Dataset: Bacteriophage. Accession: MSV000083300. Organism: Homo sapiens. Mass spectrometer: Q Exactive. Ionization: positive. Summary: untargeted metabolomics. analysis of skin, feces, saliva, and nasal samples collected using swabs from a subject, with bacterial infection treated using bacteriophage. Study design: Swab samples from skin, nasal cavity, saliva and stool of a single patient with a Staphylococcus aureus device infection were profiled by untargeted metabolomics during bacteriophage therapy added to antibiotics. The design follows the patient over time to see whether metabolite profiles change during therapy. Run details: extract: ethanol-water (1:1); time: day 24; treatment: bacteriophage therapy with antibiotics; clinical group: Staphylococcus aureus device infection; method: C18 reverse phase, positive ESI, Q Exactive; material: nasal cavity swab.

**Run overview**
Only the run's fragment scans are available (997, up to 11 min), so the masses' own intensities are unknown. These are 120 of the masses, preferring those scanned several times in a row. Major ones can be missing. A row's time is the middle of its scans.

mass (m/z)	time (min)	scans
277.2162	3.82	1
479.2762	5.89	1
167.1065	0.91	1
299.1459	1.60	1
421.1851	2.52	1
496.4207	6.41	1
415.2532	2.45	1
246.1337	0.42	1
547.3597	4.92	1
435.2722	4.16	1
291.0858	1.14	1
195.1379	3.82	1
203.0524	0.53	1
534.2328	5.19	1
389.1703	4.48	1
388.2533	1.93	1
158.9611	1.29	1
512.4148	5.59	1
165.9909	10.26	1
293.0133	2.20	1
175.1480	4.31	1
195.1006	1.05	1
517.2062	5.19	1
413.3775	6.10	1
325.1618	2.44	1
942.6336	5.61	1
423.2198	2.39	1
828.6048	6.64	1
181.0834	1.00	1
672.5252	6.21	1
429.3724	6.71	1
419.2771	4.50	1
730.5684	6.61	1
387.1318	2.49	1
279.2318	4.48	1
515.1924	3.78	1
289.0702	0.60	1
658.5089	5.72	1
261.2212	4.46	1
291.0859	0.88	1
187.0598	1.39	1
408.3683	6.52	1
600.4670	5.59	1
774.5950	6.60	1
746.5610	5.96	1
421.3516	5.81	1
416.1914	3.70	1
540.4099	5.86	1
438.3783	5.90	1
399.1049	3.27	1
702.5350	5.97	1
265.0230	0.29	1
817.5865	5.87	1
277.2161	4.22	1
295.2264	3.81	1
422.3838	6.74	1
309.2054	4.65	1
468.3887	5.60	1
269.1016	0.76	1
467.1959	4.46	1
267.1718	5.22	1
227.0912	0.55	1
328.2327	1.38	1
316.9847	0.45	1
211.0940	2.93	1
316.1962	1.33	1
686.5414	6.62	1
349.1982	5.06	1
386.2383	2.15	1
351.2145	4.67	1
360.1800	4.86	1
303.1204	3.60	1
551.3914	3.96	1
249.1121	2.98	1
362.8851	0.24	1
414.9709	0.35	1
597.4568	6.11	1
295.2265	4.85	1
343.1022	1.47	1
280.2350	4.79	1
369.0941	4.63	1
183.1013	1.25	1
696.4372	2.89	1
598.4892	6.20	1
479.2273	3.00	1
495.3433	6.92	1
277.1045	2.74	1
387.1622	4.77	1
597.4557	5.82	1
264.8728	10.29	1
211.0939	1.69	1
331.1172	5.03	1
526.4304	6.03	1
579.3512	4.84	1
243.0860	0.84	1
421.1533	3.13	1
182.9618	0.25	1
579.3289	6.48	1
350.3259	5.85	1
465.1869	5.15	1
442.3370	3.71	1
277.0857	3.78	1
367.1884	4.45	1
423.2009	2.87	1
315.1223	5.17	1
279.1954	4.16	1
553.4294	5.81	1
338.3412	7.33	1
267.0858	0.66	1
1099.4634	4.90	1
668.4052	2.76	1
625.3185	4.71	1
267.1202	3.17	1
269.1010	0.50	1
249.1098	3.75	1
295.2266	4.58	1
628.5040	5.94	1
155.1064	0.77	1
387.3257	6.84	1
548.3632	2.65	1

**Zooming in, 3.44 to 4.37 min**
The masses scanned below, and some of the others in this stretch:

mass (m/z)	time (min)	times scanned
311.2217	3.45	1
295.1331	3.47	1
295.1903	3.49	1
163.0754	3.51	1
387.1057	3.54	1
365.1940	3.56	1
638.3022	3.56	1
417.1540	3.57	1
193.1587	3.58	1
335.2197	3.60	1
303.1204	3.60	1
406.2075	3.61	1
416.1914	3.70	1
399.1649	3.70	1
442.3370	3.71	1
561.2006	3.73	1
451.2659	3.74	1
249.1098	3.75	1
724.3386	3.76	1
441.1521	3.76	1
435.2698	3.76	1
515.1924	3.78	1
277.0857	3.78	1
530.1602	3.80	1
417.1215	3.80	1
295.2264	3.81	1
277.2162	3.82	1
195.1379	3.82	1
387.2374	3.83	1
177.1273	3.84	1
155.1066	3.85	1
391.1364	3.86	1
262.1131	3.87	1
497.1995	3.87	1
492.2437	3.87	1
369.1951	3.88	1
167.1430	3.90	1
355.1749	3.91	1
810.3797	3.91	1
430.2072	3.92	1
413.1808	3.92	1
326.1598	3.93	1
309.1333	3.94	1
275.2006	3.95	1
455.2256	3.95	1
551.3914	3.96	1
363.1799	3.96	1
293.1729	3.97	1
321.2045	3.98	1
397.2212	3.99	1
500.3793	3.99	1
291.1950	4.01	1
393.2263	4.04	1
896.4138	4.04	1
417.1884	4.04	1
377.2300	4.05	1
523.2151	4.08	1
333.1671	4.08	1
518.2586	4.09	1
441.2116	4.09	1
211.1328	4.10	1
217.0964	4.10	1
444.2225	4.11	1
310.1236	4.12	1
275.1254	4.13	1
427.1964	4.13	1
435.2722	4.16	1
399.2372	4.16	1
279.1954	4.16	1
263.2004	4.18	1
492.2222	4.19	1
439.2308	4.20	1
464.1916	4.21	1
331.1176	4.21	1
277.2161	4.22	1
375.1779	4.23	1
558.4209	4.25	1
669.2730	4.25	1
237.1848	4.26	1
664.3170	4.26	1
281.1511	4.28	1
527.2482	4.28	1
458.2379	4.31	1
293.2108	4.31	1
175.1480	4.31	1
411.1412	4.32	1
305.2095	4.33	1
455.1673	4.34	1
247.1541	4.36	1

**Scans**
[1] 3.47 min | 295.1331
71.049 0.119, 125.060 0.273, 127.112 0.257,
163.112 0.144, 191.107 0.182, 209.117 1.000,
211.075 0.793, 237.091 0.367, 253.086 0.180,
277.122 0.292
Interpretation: Ion formula C19H19O3+; adduct and structure open. Estimated probability 1.00.
Peak assignments: 71.049 C4H7O+ | 125.060 C7H9O2+ | 163.112 C11H15O+ | 191.107 C12H15O2+ | 211.075 C14H11O2+ | 237.091 C16H13O2+ | 253.086 C16H13O3+ | 277.122 C19H17O2+

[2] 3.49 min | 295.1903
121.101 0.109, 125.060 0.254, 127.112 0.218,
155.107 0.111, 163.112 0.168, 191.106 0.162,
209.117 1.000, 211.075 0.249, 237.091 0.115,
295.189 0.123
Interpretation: Likely formula C17H26O4 ([M+H]+, ion C17H27O4+). Estimated probability 0.76.
Peak assignments: 121.101 C9H13+ | 125.060 C7H9O2+ | 127.112 C8H15O+ | 155.107 C9H15O2+ | 163.112 C11H15O+ | 191.106 C12H15O2+ | 209.117 C12H17O3+ | 295.189 precursor

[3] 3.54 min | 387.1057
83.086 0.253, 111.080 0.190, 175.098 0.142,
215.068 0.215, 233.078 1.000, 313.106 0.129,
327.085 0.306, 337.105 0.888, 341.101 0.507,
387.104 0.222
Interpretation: Ion formula probably C18H20NaO8+. Estimated probability 0.66.
Peak assignments: 83.086 C6H11+ | 111.080 C7H11O+ | 215.068 C11H12NaO3+ | 233.078 C11H14NaO4+ | 313.106 C16H18NaO5+ | 327.085 C16H16NaO6+ | 387.104 precursor

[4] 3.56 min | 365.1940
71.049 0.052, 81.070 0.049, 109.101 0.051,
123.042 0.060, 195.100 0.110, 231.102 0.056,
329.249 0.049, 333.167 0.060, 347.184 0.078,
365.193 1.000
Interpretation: Likely formula C18H30O6 ([M+Na]+, ion C18H30NaO6+). This scan alone may not settle the call. Estimated probability 0.78.
Peak assignments: 71.049 C4H7O+ | 81.070 C6H9+ | 109.101 C8H13+ | 123.042 C5H8NaO2+ | 195.100 C9H16NaO3+ | 333.167 C17H26NaO5+ | 365.193 precursor

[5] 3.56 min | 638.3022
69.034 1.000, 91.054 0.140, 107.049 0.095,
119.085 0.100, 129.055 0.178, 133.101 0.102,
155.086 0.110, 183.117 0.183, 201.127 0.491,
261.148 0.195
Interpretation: Ion formula probably C28H48NO15+. Estimated probability 0.56.
Peak assignments: 69.034 C4H5O+ | 91.054 C7H7+ | 107.049 C7H7O+ | 119.085 C9H11+ | 129.055 C6H9O3+ | 133.101 C10H13+ | 155.086 C12H11+ | 183.117 C14H15+ | 201.127 C14H17O+ | 261.148 C16H21O3+

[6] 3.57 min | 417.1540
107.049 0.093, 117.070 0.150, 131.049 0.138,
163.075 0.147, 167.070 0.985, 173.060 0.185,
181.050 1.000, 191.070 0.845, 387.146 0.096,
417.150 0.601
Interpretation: By mass alone: 117.070 C9H9+, 107.049 C7H7O+.

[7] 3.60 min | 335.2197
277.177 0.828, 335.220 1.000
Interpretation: Ion formula C18H32NaO4+; adduct and structure open. This scan alone may not settle the call. Estimated probability 0.91.
Peak assignments: 277.177 C15H26NaO3+ | 335.220 precursor
Ranked candidates for C18H32O4 [M+Na]+: 0.11 CC(C)=CCCC(C)(O)C1CCC(C)(C2COC(C)(C)O2)O1 | 0.89 other

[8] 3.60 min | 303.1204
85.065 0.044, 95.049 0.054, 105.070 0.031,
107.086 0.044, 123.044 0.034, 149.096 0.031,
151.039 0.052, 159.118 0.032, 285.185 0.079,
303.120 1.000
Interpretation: Ion formula probably C15H20NaO5+. Estimated probability 0.76.
Peak assignments: 85.065 C5H9O+ | 95.049 C6H7O+ | 105.070 C8H9+ | 107.086 C8H11+ | 123.044 C7H7O2+ | 149.096 C10H13O+ | 151.039 C8H7O3+ | 159.118 C12H15+ | 303.120 precursor
Ranked candidates for C15H20O5 [M+Na]+: 0.13 Phaseic acid, CC(C=CC1(O)C2(C)COC1(C)CC(=O)C2)=CC(=O)O | 0.87 other

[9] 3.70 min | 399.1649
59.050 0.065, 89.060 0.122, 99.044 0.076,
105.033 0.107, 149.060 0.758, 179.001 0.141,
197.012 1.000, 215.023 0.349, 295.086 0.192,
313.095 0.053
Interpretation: Ion formula C19H27O9+; adduct and structure open. This scan alone may not settle the call. Much of the strong signal is not assigned to this ion.

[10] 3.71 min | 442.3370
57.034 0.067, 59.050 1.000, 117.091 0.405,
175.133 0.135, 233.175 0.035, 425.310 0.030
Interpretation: [M+NH4]+ of C21H44O8, probably PPG (7), CC(O)COC(C)COC(C)COC(C)COC(C)COC(C)COC(C)CO. Estimated probability 0.86.
Peak assignments: 57.034 C3H5O+ | 59.050 C3H7O+ | 117.091 C6H13O2+ | 175.133 C9H19O3+
Ranked candidates for C21H44O8 [M+NH4]+: 0.86 PPG (7), CC(O)COC(C)COC(C)COC(C)COC(C)COC(C)COC(C)CO | 0.03 CC(O)COCC(C)OCC(C)OCC(C)OCC(C)OCC(C)OCC(C)O | 0.11 other

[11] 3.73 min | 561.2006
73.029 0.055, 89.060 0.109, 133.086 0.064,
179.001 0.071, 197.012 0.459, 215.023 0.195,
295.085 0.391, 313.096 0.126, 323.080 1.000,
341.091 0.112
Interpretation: By mass alone: 133.086 C6H13O3+, 89.060 C4H9O2+, 73.029 C3H5O2+.

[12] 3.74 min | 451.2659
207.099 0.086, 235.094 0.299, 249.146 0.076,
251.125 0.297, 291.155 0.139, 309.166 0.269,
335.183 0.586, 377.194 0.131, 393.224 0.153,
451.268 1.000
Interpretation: Likely formula C23H40O7 ([M+Na]+, ion C23H40NaO7+). Estimated probability 0.85.
Peak assignments: 207.099 C10H16NaO3+ | 235.094 C11H16NaO4+ | 249.146 C13H22NaO3+ | 251.125 C12H20NaO4+ | 309.166 C15H26NaO5+ | 335.183 C17H28NaO5+ | 377.194 C19H30NaO6+ | 393.224 C20H34NaO6+ | 451.268 precursor

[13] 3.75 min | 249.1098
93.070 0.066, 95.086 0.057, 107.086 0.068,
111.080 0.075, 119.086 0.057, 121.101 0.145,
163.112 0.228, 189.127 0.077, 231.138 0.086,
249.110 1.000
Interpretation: Likely formula C12H18O4 ([M+Na]+, ion C12H18NaO4+). Estimated probability 0.78.
Peak assignments: 93.070 C7H9+ | 95.086 C7H11+ | 107.086 C8H11+ | 111.080 C7H11O+ | 119.086 C9H11+ | 121.101 C9H13+ | 163.112 C11H15O+ | 249.110 precursor

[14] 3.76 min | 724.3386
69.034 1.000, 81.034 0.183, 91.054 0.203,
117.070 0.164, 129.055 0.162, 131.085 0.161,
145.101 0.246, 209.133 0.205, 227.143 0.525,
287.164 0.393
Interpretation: Ion formula probably C32H54NO17+. Estimated probability 0.56.
Peak assignments: 69.034 C4H5O+ | 81.034 C5H5O+ | 91.054 C7H7+ | 117.070 C9H9+ | 129.055 C6H9O3+ | 131.085 C10H11+ | 145.101 C11H13+ | 209.133 C16H17+ | 227.143 C16H19O+ | 287.164 C18H23O3+

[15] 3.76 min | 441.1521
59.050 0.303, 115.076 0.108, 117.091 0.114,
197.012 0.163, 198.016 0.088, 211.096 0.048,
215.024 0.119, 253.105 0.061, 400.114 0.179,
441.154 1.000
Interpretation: Ion formula probably C22H26NaO8+. This scan alone may not settle the call. Estimated probability 0.76.
Peak assignments: 59.050 C3H7O+ | 115.076 C6H11O2+ | 117.091 C6H13O2+ | 198.016 C8H6O6+• | 211.096 C11H15O4+ | 253.105 C11H18NaO5+ | 400.114 C19H21NaO8+• | 441.154 precursor

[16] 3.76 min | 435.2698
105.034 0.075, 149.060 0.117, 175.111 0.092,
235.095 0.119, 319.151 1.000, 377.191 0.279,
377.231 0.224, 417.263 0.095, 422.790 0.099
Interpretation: Unassigned.

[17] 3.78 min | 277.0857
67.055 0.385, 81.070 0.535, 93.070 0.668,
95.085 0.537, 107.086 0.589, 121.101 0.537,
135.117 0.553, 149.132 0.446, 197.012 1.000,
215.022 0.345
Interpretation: By mass alone: 121.101 C9H13+, 107.086 C8H11+, 95.085 C7H11+, 93.070 C7H9+, 81.070 C6H9+, 67.055 C5H7+.

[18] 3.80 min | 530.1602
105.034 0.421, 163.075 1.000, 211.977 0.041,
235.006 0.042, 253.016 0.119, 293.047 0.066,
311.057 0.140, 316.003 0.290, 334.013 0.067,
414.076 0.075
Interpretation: Formula candidates: C28H29NNaO6S+ 0.09.

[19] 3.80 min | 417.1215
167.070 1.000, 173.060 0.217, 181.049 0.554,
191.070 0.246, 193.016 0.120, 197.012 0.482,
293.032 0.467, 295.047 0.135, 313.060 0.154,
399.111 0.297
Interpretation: Formula candidates: C18H25O9S+ 0.13. Mass differences fit H2O to 399.111.

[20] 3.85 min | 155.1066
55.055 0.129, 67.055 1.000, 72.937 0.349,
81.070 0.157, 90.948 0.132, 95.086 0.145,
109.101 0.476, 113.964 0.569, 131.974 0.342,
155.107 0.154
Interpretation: Likely formula C9H14O2 ([M+H]+, ion C9H15O2+). Estimated probability 0.90.
Peak assignments: 55.055 C4H7+ | 67.055 C5H7+ | 81.070 C6H9+ | 95.086 C7H11+ | 109.101 C8H13+ | 155.107 precursor

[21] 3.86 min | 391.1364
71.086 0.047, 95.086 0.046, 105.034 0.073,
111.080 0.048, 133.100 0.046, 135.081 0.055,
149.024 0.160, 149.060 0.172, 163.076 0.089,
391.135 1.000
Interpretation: Ion formula probably C18H24NaO8+. This scan alone may not settle the call. Estimated probability 0.77.
Peak assignments: 71.086 C5H11+ | 95.086 C7H11+ | 105.034 C7H5O+ | 111.080 C7H11O+ | 133.100 C10H13+ | 135.081 C9H11O+ | 149.024 C8H5O3+ | 149.060 C9H9O2+ | 163.076 C10H11O2+ | 391.135 precursor

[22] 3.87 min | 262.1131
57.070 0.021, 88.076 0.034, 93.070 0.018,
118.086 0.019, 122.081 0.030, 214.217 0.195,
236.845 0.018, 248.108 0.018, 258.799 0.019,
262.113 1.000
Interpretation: By mass alone: 122.081 C4H12NO3+, 57.070 C4H9+.

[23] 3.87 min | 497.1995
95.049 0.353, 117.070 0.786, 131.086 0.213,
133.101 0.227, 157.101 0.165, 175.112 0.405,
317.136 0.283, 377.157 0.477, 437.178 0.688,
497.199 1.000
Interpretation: Likely formula C22H34O11 ([M+Na]+, ion C22H34NaO11+). Estimated probability 0.81.
Peak assignments: 95.049 C6H7O+ | 117.070 C9H9+ | 131.086 C10H11+ | 133.101 C10H13+ | 157.101 C12H13+ | 175.112 C12H15O+ | 317.136 C16H22NaO5+ | 377.157 C18H26NaO7+ | 437.178 C20H30NaO9+ | 497.199 precursor

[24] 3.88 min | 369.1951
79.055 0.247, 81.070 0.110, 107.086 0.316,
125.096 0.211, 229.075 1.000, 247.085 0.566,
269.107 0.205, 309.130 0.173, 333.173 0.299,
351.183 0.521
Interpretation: Mass differences fit 2 H2O to 333.173. By mass alone: 125.096 C8H13O+, 107.086 C8H11+, 81.070 C6H9+, 79.055 C6H7+.

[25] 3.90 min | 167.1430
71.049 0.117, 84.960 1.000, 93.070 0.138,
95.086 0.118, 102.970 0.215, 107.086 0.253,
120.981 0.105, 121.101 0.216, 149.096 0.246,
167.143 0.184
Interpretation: Likely formula C11H18O ([M+H]+, ion C11H19O+).

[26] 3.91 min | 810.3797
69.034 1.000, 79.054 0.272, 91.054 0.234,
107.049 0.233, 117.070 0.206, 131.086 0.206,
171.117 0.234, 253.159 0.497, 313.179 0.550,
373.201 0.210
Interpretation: By mass alone: 171.117 C13H15+, 131.086 C10H11+, 117.070 C9H9+, 107.049 C7H7O+, 91.054 C7H7+, 79.054 C6H7+, 69.034 C4H5O+.

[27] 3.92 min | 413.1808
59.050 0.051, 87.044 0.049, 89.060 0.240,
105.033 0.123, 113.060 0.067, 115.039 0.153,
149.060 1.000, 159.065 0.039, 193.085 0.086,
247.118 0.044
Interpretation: Likely formula C20H28O9 ([M+H]+, ion C20H29O9+). Estimated probability 0.82.
Peak assignments: 59.050 C3H7O+ | 87.044 C4H7O2+ | 89.060 C4H9O2+ | 105.033 C7H5O+ | 113.060 C6H9O2+ | 115.039 C5H7O3+ | 149.060 C9H9O2+ | 193.085 C11H13O3+ | 247.118 C11H19O6+

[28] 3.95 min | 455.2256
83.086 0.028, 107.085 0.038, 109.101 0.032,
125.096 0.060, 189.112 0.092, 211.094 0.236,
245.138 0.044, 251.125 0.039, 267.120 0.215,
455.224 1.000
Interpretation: Ion formula probably C21H36NaO9+.
Peak assignments: 83.086 C6H11+ | 107.085 C8H11+ | 109.101 C8H13+ | 125.096 C8H13O+ | 189.112 C9H17O4+ | 211.094 C9H16NaO4+ | 245.138 C12H21O5+ | 251.125 C12H20NaO4+ | 267.120 C12H20NaO5+ | 455.224 precursor

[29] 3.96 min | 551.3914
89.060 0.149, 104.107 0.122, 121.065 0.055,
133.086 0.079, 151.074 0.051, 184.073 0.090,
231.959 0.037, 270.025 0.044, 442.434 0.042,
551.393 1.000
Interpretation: By mass alone: 133.086 C6H13O3+, 121.065 C8H9O+, 104.107 C5H14NO+, 89.060 C4H9O2+.

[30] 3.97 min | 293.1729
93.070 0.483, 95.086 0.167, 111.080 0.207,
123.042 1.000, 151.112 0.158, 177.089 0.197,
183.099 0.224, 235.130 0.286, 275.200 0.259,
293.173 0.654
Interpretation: Ion formula probably C15H26NaO4+. This scan alone may not settle the call. Estimated probability 0.75.
Peak assignments: 93.070 C7H9+ | 95.086 C7H11+ | 111.080 C7H11O+ | 123.042 C5H8NaO2+ | 151.112 C10H15O+ | 177.089 C9H14NaO2+ | 183.099 C8H16NaO3+ | 235.130 C12H20NaO3+ | 293.173 precursor

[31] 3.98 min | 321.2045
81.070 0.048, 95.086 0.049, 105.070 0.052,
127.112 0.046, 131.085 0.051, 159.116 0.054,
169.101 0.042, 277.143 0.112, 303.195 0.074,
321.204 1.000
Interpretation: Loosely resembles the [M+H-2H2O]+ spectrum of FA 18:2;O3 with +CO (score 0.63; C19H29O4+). Formula candidates: C14H30ClN4O2+ 0.12. Mass differences fit H2O to 303.195. By mass alone: 159.116 C12H15+, 131.085 C10H11+, 127.112 C8H15O+, 105.070 C8H9+, 95.086 C7H11+, 81.070 C6H9+.

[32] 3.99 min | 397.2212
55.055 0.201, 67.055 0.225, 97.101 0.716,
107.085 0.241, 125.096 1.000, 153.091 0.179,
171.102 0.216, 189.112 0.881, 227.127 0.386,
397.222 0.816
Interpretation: Ion formula probably C21H33O7+. This ion alone may not settle the call. Estimated probability 0.89.
Peak assignments: 55.055 C4H7+ | 67.055 C5H7+ | 97.101 C7H13+ | 107.085 C8H11+ | 125.096 C8H13O+ | 153.091 C9H13O2+ | 171.102 C9H15O3+ | 189.112 C9H17O4+ | 227.127 C12H19O4+ | 397.222 precursor

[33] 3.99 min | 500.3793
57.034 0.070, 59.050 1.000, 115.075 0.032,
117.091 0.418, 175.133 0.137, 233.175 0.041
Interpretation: [M+NH4]+ of C24H50O9, probably PPG (8), CC(O)COC(C)COC(C)COC(C)COC(C)COC(C)COC(C)COC(C)CO. Estimated probability 0.72. Likely class: Organooxygen compounds.
Peak assignments: 57.034 C3H5O+ | 59.050 C3H7O+ | 117.091 C6H13O2+ | 175.133 C9H19O3+ | 233.175 C12H25O4+
Ranked candidates for C24H50O9 [M+NH4]+: 0.72 PPG (8), CC(O)COC(C)COC(C)COC(C)COC(C)COC(C)COC(C)COC(C)CO | 0.06 CC(O)COC(C)COC(C)COC(C)COCC(C)OCC(C)OCC(C)OCC(C)O | 0.22 other

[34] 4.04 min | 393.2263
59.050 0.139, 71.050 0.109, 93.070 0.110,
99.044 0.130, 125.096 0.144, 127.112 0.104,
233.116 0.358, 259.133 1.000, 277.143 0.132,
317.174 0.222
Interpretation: By mass alone: 127.112 C8H15O+, 125.096 C8H13O+, 99.044 C5H7O2+, 93.070 C7H9+, 71.050 C4H7O+, 59.050 C3H7O+.

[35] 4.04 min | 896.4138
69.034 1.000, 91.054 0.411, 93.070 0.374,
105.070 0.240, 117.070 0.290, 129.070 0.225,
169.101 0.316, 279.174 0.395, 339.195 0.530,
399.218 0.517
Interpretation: By mass alone: 169.101 C13H13+, 129.070 C10H9+, 117.070 C9H9+, 105.070 C8H9+, 93.070 C7H9+, 91.054 C7H7+, 69.034 C4H5O+.

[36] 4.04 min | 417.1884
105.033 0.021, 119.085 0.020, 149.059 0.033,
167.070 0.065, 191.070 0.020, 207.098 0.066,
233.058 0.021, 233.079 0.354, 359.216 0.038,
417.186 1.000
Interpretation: Likely formula C21H30O7 ([M+Na]+, ion C21H30NaO7+). Estimated probability 0.87.
Peak assignments: 105.033 C7H5O+ | 119.085 C9H11+ | 149.059 C9H9O2+ | 167.070 C9H11O3+ | 191.070 C11H11O3+ | 233.079 C11H14NaO4+ | 417.186 precursor

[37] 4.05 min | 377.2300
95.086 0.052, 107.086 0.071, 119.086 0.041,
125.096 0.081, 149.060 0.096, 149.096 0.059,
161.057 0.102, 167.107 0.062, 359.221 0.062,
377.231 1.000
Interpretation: Formula candidates: C20H34NaO5+ 0.24. Mass differences fit H2O to 359.221. By mass alone: 167.107 C10H15O2+, 149.096 C10H13O+, 125.096 C8H13O+, 119.086 C9H11+, 107.086 C8H11+, 95.086 C7H11+.

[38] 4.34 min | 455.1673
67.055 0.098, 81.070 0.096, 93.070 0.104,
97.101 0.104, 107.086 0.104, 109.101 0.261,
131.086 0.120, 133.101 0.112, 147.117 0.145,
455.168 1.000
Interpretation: Ion formula probably C23H28NaO8+. Estimated probability 0.68.
Peak assignments: 67.055 C5H7+ | 81.070 C6H9+ | 93.070 C7H9+ | 97.101 C7H13+ | 107.086 C8H11+ | 109.101 C8H13+ | 131.086 C10H11+ | 133.101 C10H13+ | 147.117 C11H15+ | 455.168 precursor

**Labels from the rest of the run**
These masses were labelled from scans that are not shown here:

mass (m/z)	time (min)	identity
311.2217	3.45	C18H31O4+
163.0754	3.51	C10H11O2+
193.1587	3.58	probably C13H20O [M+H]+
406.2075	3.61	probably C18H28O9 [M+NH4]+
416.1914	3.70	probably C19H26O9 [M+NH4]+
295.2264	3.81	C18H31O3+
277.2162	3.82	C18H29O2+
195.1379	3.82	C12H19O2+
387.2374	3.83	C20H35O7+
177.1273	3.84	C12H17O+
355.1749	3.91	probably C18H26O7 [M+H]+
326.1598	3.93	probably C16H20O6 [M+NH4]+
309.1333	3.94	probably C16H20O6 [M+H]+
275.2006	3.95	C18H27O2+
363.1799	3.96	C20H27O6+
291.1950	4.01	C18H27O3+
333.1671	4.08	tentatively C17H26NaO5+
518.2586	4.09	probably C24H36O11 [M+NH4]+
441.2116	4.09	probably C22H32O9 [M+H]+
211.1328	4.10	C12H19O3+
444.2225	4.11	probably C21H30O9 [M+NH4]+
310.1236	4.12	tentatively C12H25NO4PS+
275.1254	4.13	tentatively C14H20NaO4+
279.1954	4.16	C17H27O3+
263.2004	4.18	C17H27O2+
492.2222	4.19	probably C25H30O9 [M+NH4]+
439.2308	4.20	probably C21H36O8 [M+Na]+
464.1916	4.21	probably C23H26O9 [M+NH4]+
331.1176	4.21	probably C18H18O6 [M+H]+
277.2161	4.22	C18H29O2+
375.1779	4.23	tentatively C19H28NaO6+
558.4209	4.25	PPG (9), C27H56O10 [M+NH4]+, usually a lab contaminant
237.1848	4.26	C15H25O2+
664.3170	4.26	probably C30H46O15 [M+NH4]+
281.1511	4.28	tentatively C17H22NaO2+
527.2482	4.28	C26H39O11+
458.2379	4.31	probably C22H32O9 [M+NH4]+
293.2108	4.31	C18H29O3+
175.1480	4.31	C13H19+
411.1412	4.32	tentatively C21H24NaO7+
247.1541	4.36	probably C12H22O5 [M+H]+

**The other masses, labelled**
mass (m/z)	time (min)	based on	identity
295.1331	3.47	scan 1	C19H19O3+
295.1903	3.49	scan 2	probably C17H26O4 [M+H]+
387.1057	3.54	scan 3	tentatively C18H20NaO8+
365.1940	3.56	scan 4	probably C18H30O6 [M+Na]+
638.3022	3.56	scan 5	tentatively C28H48NO15+
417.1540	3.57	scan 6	unassigned
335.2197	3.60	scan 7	probably C18H32NaO4+
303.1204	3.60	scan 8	tentatively C15H20NaO5+
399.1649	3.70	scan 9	probably C19H27O9+ (the spectrum may be mixed)
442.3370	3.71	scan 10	likely PPG (7), C21H44O8 [M+NH4]+, usually a lab contaminant
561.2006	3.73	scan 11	unassigned
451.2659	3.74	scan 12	probably C23H40O7 [M+Na]+
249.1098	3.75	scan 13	probably C12H18O4 [M+Na]+
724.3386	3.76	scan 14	tentatively C32H54NO17+
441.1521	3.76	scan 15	tentatively C22H26NaO8+
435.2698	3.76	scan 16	unassigned
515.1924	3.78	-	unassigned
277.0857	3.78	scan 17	unassigned
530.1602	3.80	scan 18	unassigned
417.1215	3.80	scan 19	unassigned
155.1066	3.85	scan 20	probably C9H14O2 [M+H]+
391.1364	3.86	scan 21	tentatively C18H24NaO8+
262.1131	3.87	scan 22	unassigned
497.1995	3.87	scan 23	probably C22H34O11 [M+Na]+
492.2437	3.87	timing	probably [M+NH4]+ of the molecule that gives 497.1995 (C22H34O11)
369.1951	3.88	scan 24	unassigned
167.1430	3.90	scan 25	probably C11H18O [M+H]+
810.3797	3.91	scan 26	unassigned
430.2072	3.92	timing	probably [M+NH4]+ of the molecule that gives 413.1808 (C20H28O9)
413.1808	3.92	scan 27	probably C20H28O9 [M+H]+
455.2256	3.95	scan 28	tentatively C21H36NaO9+
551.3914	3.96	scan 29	unassigned
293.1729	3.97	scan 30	tentatively C15H26NaO4+
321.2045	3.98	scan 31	unassigned
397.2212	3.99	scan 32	tentatively C21H33O7+
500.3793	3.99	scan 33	likely PPG (8), C24H50O9 [M+NH4]+, usually a lab contaminant
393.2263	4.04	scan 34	unassigned
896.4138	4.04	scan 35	unassigned
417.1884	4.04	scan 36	probably C21H30O7 [M+Na]+
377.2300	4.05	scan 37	unassigned
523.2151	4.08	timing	probably [M+Na]+ of the molecule that gives 518.2586 (C24H36O11)
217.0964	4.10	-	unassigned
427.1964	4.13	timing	probably [M+H]+ of the molecule that gives 444.2225 (C21H30O9)
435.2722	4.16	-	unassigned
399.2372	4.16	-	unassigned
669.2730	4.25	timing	probably [M+Na]+ of the molecule that gives 664.3170 (C30H46O15)
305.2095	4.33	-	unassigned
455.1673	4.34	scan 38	tentatively C23H28NaO8+

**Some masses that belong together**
- At 3.87 min, 2 masses probably come from one molecule, C22H34O11: 497.1995 [M+Na]+ and 492.2437 [M+NH4]+.
- At 3.92 min, 2 masses probably come from one molecule, C20H28O9: 413.1808 [M+H]+ and 430.2072 [M+NH4]+.
- At 4.09 min, 2 masses probably come from one molecule, C24H36O11: 518.2586 [M+NH4]+ and 523.2151 [M+Na]+.
- At 4.11 min, 2 masses probably come from one molecule, C21H30O9: 444.2225 [M+NH4]+ and 427.1964 [M+H]+.
- At 4.26 min, 2 masses probably come from one molecule, C30H46O15: 664.3170 [M+NH4]+ and 669.2730 [M+Na]+.